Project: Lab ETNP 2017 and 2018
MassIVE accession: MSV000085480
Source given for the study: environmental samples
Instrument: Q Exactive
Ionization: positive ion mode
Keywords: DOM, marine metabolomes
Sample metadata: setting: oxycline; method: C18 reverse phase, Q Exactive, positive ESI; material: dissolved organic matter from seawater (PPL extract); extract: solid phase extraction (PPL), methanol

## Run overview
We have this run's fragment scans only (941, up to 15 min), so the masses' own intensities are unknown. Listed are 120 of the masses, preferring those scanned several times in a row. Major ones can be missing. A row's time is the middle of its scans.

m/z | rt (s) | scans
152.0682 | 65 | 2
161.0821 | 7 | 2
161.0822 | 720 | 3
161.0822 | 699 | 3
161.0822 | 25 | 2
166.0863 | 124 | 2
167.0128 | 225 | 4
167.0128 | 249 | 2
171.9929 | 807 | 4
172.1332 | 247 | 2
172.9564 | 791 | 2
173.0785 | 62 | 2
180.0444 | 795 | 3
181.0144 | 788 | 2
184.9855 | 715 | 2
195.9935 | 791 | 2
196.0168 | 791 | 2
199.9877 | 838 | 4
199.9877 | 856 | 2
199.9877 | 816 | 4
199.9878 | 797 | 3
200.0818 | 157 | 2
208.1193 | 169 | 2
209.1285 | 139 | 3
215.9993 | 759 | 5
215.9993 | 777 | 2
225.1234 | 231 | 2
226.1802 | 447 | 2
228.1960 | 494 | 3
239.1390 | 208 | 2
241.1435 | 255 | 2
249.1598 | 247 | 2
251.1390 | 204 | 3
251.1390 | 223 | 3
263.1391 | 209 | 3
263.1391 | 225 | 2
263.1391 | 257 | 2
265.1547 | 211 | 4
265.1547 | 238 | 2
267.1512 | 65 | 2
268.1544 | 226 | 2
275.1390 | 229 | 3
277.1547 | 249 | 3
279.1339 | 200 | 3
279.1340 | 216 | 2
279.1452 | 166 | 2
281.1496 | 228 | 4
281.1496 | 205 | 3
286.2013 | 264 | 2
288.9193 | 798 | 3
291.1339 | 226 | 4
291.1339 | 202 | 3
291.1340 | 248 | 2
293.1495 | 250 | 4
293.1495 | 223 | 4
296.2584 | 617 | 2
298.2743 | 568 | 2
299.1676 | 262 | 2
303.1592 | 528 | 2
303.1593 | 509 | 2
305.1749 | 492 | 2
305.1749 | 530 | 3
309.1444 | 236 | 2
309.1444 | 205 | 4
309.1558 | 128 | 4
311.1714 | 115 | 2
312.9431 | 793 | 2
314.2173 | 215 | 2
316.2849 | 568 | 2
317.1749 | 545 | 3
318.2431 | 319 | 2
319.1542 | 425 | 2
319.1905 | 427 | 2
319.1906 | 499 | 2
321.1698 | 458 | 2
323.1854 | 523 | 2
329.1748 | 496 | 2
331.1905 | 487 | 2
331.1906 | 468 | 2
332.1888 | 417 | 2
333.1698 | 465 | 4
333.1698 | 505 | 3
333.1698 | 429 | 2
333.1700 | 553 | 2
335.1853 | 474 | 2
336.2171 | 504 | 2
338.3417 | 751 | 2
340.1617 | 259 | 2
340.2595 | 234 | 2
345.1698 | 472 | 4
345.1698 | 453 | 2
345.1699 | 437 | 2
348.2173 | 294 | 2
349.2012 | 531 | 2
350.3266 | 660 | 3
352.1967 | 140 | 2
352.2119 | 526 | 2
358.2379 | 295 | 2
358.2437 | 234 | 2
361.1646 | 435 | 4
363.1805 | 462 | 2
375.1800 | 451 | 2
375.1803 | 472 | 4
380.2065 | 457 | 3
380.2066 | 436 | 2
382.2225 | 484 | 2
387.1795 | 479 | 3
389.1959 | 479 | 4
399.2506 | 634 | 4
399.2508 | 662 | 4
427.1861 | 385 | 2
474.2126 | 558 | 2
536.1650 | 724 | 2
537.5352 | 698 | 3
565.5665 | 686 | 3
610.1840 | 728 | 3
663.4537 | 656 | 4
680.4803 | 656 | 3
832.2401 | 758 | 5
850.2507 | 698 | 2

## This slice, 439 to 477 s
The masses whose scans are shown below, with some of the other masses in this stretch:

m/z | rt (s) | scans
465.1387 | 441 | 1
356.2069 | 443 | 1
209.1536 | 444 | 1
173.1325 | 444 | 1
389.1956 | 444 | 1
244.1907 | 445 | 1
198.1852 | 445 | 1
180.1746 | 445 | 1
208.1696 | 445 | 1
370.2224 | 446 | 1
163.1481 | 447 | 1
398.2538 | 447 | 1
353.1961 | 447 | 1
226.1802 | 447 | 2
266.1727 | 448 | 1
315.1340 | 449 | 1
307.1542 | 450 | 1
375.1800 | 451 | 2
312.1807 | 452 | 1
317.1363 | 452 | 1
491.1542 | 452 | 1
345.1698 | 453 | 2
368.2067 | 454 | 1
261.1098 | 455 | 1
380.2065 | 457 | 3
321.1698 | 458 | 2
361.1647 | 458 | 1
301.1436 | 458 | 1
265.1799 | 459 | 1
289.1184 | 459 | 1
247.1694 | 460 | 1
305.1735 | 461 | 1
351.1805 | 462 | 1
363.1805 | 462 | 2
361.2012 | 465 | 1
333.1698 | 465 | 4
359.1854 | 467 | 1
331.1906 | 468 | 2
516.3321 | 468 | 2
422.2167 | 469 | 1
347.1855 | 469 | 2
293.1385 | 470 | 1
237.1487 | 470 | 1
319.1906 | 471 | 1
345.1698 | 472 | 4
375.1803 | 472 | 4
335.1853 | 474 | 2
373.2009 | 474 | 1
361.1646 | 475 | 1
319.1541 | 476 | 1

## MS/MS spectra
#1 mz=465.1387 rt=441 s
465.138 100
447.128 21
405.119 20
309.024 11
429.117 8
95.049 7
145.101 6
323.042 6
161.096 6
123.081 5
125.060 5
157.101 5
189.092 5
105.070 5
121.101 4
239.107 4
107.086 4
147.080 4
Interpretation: Precursor loses H2O to 447.128, 2 H2O to 429.117, C2H4O2 to 405.119. Low-mass fragments fit 157.101 C12H13+, 145.101 C11H13+, 125.060 C7H9O2+, 123.081 C8H11O+, 121.101 C9H13+, 107.086 C8H11+, 105.070 C8H9+, 95.049 C6H7O+. Tentative formulas, best first: C21H22N4NaO7+, score 0.08.

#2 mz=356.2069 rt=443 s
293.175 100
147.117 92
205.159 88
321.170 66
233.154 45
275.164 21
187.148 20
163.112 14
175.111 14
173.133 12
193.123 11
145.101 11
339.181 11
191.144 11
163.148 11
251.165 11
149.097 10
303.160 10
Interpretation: Ion formula probably C18H30NO6+. This ion alone may not settle the call.
Annotated peaks:
339.181: C18H27O6+
321.170: C18H25O5+
303.160: C18H23O4+
293.175: C17H25O4+
275.164: C17H23O3+
251.165: C15H23O3+
233.154: C15H21O2+
205.159: C14H21O+
193.123: C12H17O2+
191.144: C13H19O+
187.148: C14H19+
175.111: C12H15O+
173.133: C13H17+
163.148: C12H19+
163.112: C11H15O+
149.097: C10H13O+
147.117: C11H15+
145.101: C11H13+

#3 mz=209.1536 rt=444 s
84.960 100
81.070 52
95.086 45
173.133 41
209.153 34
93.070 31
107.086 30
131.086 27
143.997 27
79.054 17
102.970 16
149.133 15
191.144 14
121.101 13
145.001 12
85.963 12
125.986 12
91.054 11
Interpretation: The ion is C13H21O2+.
Annotated peaks:
209.153: precursor
191.144: C13H19O+
173.133: C13H17+
149.133: C11H17+
131.086: C10H11+
121.101: C9H13+
107.086: C8H11+
95.086: C7H11+
93.070: C7H9+
91.054: C7H7+
81.070: C6H9+
79.054: C6H7+

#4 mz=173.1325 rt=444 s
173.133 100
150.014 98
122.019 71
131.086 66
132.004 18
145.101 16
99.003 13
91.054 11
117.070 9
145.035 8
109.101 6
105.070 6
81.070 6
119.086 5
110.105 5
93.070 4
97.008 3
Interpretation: The ion is C13H17+.

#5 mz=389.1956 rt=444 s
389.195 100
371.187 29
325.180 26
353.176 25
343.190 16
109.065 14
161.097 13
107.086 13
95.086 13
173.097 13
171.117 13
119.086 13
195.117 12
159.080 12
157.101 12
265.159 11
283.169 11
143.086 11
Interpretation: The ion is C22H29O6+.
Annotated peaks:
389.195: precursor
353.176: C22H25O4+
343.190: C21H27O4+
325.180: C21H25O3+
283.169: C19H23O2+
265.159: C19H21O+
195.117: C15H15+
173.097: C12H13O+
171.117: C13H15+
161.097: C11H13O+
159.080: C11H11O+
157.101: C12H13+
143.086: C11H11+
119.086: C9H11+
109.065: C7H9O+
107.086: C8H11+
95.086: C7H11+

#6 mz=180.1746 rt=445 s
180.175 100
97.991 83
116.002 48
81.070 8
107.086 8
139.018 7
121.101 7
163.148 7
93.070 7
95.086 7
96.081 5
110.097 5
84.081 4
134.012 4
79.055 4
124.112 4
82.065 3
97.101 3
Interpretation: The ion is C12H22N+. A better scan would help confirm this. Some main peaks are unassigned, so the spectrum may be mixed.

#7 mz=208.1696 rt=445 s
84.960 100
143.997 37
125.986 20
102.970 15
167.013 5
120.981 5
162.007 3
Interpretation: The ion is C13H22NO+. This ion alone may not settle the call. Some main peaks are unassigned, so the spectrum may be mixed.

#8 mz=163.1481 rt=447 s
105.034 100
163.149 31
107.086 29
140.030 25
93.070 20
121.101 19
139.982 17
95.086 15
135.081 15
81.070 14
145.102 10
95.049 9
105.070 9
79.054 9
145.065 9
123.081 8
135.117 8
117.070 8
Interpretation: Ion formula probably C12H19+. Possibly formed in the source.

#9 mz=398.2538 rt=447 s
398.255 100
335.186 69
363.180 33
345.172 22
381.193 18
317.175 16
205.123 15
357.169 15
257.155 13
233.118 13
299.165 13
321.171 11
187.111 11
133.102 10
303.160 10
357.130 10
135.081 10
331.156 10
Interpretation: Ion formula probably C21H36NO6+.
Annotated peaks:
398.255: precursor
335.186: C19H27O5+
321.171: C18H25O5+
317.175: C19H25O4+
303.160: C18H23O4+
299.165: C19H23O3+
205.123: C13H17O2+
187.111: C13H15O+
135.081: C9H11O+
133.102: C10H13+

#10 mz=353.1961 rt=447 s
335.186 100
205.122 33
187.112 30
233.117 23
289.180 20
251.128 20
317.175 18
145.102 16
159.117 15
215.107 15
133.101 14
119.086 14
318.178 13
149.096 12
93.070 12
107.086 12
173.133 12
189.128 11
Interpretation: Likely formula C19H28O6 ([M+H]+, ion C19H29O6+).
Annotated peaks:
335.186: C19H27O5+
317.175: C19H25O4+
289.180: C18H25O3+
251.128: C14H19O4+
233.117: C14H17O3+
205.122: C13H17O2+
189.128: C13H17O+
187.112: C13H15O+
173.133: C13H17+
159.117: C12H15+
149.096: C10H13O+
145.102: C11H13+
133.101: C10H13+
119.086: C9H11+
107.086: C8H11+
93.070: C7H9+

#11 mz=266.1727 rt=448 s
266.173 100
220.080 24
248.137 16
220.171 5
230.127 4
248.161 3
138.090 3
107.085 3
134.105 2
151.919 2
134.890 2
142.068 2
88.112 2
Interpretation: The ion is C13H25NNaO3+. This ion alone may not settle the call.

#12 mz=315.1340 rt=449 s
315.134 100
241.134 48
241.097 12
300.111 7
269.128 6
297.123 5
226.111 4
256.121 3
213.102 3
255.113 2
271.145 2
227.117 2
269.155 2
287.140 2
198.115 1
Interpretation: Likely formula C17H18N2O4 ([M+H]+, ion C17H19N2O4+).
Annotated peaks:
315.134: precursor
300.111: C16H16N2O4+•
297.123: C17H17N2O3+
271.145: C16H19N2O2+
269.128: C16H17N2O2+
255.113: C15H15N2O2+
241.134: C15H17N2O+
241.097: C14H13N2O2+
213.102: C13H13N2O+

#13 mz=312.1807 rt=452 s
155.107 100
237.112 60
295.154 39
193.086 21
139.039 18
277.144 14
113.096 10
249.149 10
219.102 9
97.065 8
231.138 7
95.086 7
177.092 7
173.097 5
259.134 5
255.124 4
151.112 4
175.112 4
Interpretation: Likely formula C16H22O5 ([M+NH4]+, ion C16H26NO5+).
Annotated peaks:
295.154: C16H23O5+
277.144: C16H21O4+
259.134: C16H19O3+
249.149: C15H21O3+
237.112: C13H17O4+
231.138: C15H19O2+
219.102: C13H15O3+
193.086: C11H13O3+
177.092: C11H13O2+
155.107: C9H15O2+
151.112: C10H15O+
139.039: C7H7O3+
113.096: C7H13O+
97.065: C6H9O+
95.086: C7H11+

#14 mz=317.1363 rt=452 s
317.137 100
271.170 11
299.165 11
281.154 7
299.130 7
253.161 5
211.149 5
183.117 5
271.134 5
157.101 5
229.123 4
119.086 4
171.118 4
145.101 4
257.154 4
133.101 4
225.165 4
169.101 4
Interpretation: Comes out with scan 13, and the two masses fit one molecule, C16H22O5, as [M+NH4]+ there and [M+Na]+ here. The ion is then C16H22NaO5+.
Annotated peaks:
317.137: precursor
229.123: C15H17O2+
183.117: C14H15+
171.118: C13H15+
169.101: C13H13+
157.101: C12H13+
145.101: C11H13+
133.101: C10H13+
119.086: C9H11+

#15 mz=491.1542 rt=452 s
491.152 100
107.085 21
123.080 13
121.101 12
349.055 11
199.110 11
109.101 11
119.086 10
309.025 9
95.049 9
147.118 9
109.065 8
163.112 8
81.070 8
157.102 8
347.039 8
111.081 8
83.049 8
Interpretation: Low-mass fragments fit 163.112 C11H15O+, 157.102 C12H13+, 123.080 C8H11O+, 121.101 C9H13+, 119.086 C9H11+, 109.101 C8H13+, 109.065 C7H9O+, 107.085 C8H11+, 95.049 C6H7O+, 83.049 C5H7O+, 81.070 C6H9+.

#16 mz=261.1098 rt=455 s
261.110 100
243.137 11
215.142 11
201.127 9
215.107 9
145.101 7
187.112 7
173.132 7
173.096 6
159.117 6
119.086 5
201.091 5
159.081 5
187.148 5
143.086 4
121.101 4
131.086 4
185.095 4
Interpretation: Likely formula C13H18O4 ([M+Na]+, ion C13H18NaO4+).
Annotated peaks:
261.110: precursor
201.091: C13H13O2+
187.112: C13H15O+
173.096: C12H13O+
159.117: C12H15+
159.081: C11H11O+
145.101: C11H13+
143.086: C11H11+
131.086: C10H11+
121.101: C9H13+
119.086: C9H11+

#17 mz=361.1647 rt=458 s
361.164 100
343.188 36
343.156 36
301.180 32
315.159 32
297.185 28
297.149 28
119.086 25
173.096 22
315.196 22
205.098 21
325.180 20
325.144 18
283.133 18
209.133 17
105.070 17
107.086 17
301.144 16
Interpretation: The ion is C20H25O6+.
Annotated peaks:
361.164: precursor
325.144: C20H21O4+
315.159: C19H23O4+
301.144: C18H21O4+
297.149: C19H21O3+
283.133: C18H19O3+
209.133: C16H17+
173.096: C12H13O+
119.086: C9H11+
107.086: C8H11+
105.070: C8H9+

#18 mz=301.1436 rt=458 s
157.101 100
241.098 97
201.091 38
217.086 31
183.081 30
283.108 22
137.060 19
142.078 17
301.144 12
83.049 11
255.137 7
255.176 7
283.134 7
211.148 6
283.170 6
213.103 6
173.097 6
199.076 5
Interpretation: The ion is C18H21O4+.
Annotated peaks:
301.144: precursor
255.137: C17H19O2+
217.086: C13H13O3+
211.148: C16H19+
201.091: C13H13O2+
199.076: C13H11O2+
183.081: C13H11O+
173.097: C12H13O+
157.101: C12H13+
142.078: C11H10+•
137.060: C8H9O2+
83.049: C5H7O+

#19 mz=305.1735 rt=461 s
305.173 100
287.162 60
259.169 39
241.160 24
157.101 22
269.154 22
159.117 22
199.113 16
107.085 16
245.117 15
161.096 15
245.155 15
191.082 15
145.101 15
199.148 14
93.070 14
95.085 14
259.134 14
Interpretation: Precursor loses H2O to 287.162, CH2O2 to 259.169, C6H10O4 to 159.117. Low-mass fragments fit 159.117 C12H15+, 157.101 C12H13+, 145.101 C11H13+, 107.085 C8H11+, 95.085 C7H11+, 93.070 C7H9+.

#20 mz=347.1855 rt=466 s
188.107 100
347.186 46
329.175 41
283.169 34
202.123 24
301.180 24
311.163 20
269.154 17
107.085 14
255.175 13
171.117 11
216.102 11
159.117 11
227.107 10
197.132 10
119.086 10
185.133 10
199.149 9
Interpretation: The ion is C20H27O5+.
Annotated peaks:
347.186: precursor
329.175: C20H25O4+
301.180: C19H25O3+
283.169: C19H23O2+
269.154: C18H21O2+
255.175: C18H23O+
227.107: C15H15O2+
199.149: C15H19+
197.132: C15H17+
185.133: C14H17+
171.117: C13H15+
159.117: C12H15+
119.086: C9H11+
107.085: C8H11+
Structure candidates, most likely first:
Amarolide, CC1CC(O)C(=O)C2(C)C1CC1OC(=O)CC3C(C)C(=O)C(O)C2C13C as [M+H-H2O]+ (0.19)
CC12C(=O)CCC3(C)C4CCC5(C)C(O)COC5C4=CC(OC1=O)C23 as [M+H]+ (0.05)
none of these (0.76)

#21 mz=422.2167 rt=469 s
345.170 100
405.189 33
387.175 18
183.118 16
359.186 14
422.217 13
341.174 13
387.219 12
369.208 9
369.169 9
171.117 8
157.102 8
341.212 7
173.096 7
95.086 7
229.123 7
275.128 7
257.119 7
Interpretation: Likely formula C22H28O7 ([M+NH4]+, ion C22H32NO7+).
Annotated peaks:
422.217: precursor
369.169: C22H25O5+
359.186: C21H27O5+
345.170: C20H25O5+
341.174: C21H25O4+
275.128: C16H19O4+
229.123: C15H17O2+
183.118: C14H15+
173.096: C12H13O+
171.117: C13H15+
157.102: C12H13+
95.086: C7H11+

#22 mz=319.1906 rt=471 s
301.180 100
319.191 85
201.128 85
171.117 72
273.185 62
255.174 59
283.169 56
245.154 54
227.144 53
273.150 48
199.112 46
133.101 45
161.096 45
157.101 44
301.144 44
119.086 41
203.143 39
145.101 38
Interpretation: The ion is C19H27O4+. A better scan would help confirm this.
Annotated peaks:
319.191: precursor
301.180: C19H25O3+
283.169: C19H23O2+
273.185: C18H25O2+
255.174: C18H23O+
245.154: C16H21O2+
227.144: C16H19O+
203.143: C14H19O+
201.128: C14H17O+
199.112: C14H15O+
171.117: C13H15+
161.096: C11H13O+
157.101: C12H13+
145.101: C11H13+
133.101: C10H13+
119.086: C9H11+

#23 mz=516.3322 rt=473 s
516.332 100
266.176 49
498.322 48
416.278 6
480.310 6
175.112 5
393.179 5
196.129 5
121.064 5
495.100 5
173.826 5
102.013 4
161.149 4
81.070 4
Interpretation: Ion formula probably C30H46NO6+.
Annotated peaks:
516.332: precursor
498.322: C30H44NO5+
266.176: C15H24NO3+
175.112: C12H15O+
121.064: C8H9O+
81.070: C6H9+

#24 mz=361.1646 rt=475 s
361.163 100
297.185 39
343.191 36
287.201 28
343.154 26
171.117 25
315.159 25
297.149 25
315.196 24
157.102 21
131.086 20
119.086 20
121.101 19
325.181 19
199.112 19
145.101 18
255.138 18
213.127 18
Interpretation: Likely formula C20H24O6 ([M+H]+, ion C20H25O6+).
Annotated peaks:
361.163: precursor
343.154: C20H23O5+
315.159: C19H23O4+
297.149: C19H21O3+
255.138: C17H19O2+
213.127: C15H17O+
199.112: C14H15O+
171.117: C13H15+
157.102: C12H13+
145.101: C11H13+
131.086: C10H11+
121.101: C9H13+
119.086: C9H11+

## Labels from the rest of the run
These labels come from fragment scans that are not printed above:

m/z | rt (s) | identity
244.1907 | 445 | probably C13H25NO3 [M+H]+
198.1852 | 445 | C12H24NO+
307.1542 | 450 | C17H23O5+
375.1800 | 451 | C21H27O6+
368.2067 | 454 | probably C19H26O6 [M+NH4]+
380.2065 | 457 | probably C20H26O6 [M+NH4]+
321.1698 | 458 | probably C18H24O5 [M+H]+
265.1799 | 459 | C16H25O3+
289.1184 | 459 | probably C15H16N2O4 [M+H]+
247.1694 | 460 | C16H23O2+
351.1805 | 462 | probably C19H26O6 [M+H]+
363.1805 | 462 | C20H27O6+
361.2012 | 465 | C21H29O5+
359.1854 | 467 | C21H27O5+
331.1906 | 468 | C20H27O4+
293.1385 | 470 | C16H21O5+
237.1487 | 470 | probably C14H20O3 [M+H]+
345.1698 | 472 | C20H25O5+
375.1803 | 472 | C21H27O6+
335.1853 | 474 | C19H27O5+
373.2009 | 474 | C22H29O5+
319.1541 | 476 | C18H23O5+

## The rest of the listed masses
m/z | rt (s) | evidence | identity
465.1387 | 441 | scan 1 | no label
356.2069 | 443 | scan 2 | tentatively C18H30NO6+
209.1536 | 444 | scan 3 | C13H21O2+
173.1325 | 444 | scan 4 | probably C13H17+
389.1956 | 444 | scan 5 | C22H29O6+
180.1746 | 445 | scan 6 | probably C12H22N+ (the spectrum may be mixed)
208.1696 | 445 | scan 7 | probably C13H22NO+ (the spectrum may be mixed)
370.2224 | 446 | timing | probably [M+NH4]+ of the molecule that gives 353.1961 (C19H28O6)
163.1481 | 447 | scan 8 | tentatively C12H19+
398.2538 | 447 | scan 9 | tentatively C21H36NO6+
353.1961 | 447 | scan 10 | probably C19H28O6 [M+H]+
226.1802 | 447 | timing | probably [M+H-H2O]+ of the molecule that gives 244.1907 (C13H25NO3)
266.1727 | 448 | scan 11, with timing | probably [M+Na]+ of the molecule that gives 244.1907 (C13H25NO3)
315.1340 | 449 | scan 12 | probably C17H18N2O4 [M+H]+
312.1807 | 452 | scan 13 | probably C16H22O5 [M+NH4]+
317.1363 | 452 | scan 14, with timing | probably [M+Na]+ of the molecule that gives 312.1807 (C16H22O5)
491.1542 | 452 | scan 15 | no label
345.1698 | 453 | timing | probably [M+H-H2O]+ of the molecule that gives 380.2065 (C20H26O6)
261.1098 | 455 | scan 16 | probably C13H18O4 [M+Na]+
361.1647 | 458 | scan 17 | C20H25O6+
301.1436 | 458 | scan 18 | C18H21O4+
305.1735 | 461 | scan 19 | no label
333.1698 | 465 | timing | probably [M+H-H2O]+ of the molecule that gives 351.1805 (C19H26O6)
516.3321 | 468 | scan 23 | tentatively C30H46NO6+
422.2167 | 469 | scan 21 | probably C22H28O7 [M+NH4]+
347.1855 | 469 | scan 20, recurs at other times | C20H27O5+ (perhaps background, or a peak's tail)
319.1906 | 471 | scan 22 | probably C19H27O4+
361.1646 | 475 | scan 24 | probably C20H24O6 [M+H]+

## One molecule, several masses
- At 445 s, 3 masses probably come from one molecule, C13H25NO3: 244.1907 [M+H]+, 266.1727 [M+Na]+ and 226.1802 [M+H-H2O]+.
- At 447 s, 2 masses probably come from one molecule, C19H28O6: 353.1961 [M+H]+ and 370.2224 [M+NH4]+.
- At 452 s, 2 masses probably come from one molecule, C16H22O5: 312.1807 [M+NH4]+ and 317.1363 [M+Na]+.
- At 457 s, 2 masses probably come from one molecule, C20H26O6: 380.2065 [M+NH4]+ and 345.1698 [M+H-H2O]+.
- At 462 s, 2 masses probably come from one molecule, C19H26O6: 351.1805 [M+H]+ and 333.1698 [M+H-H2O]+.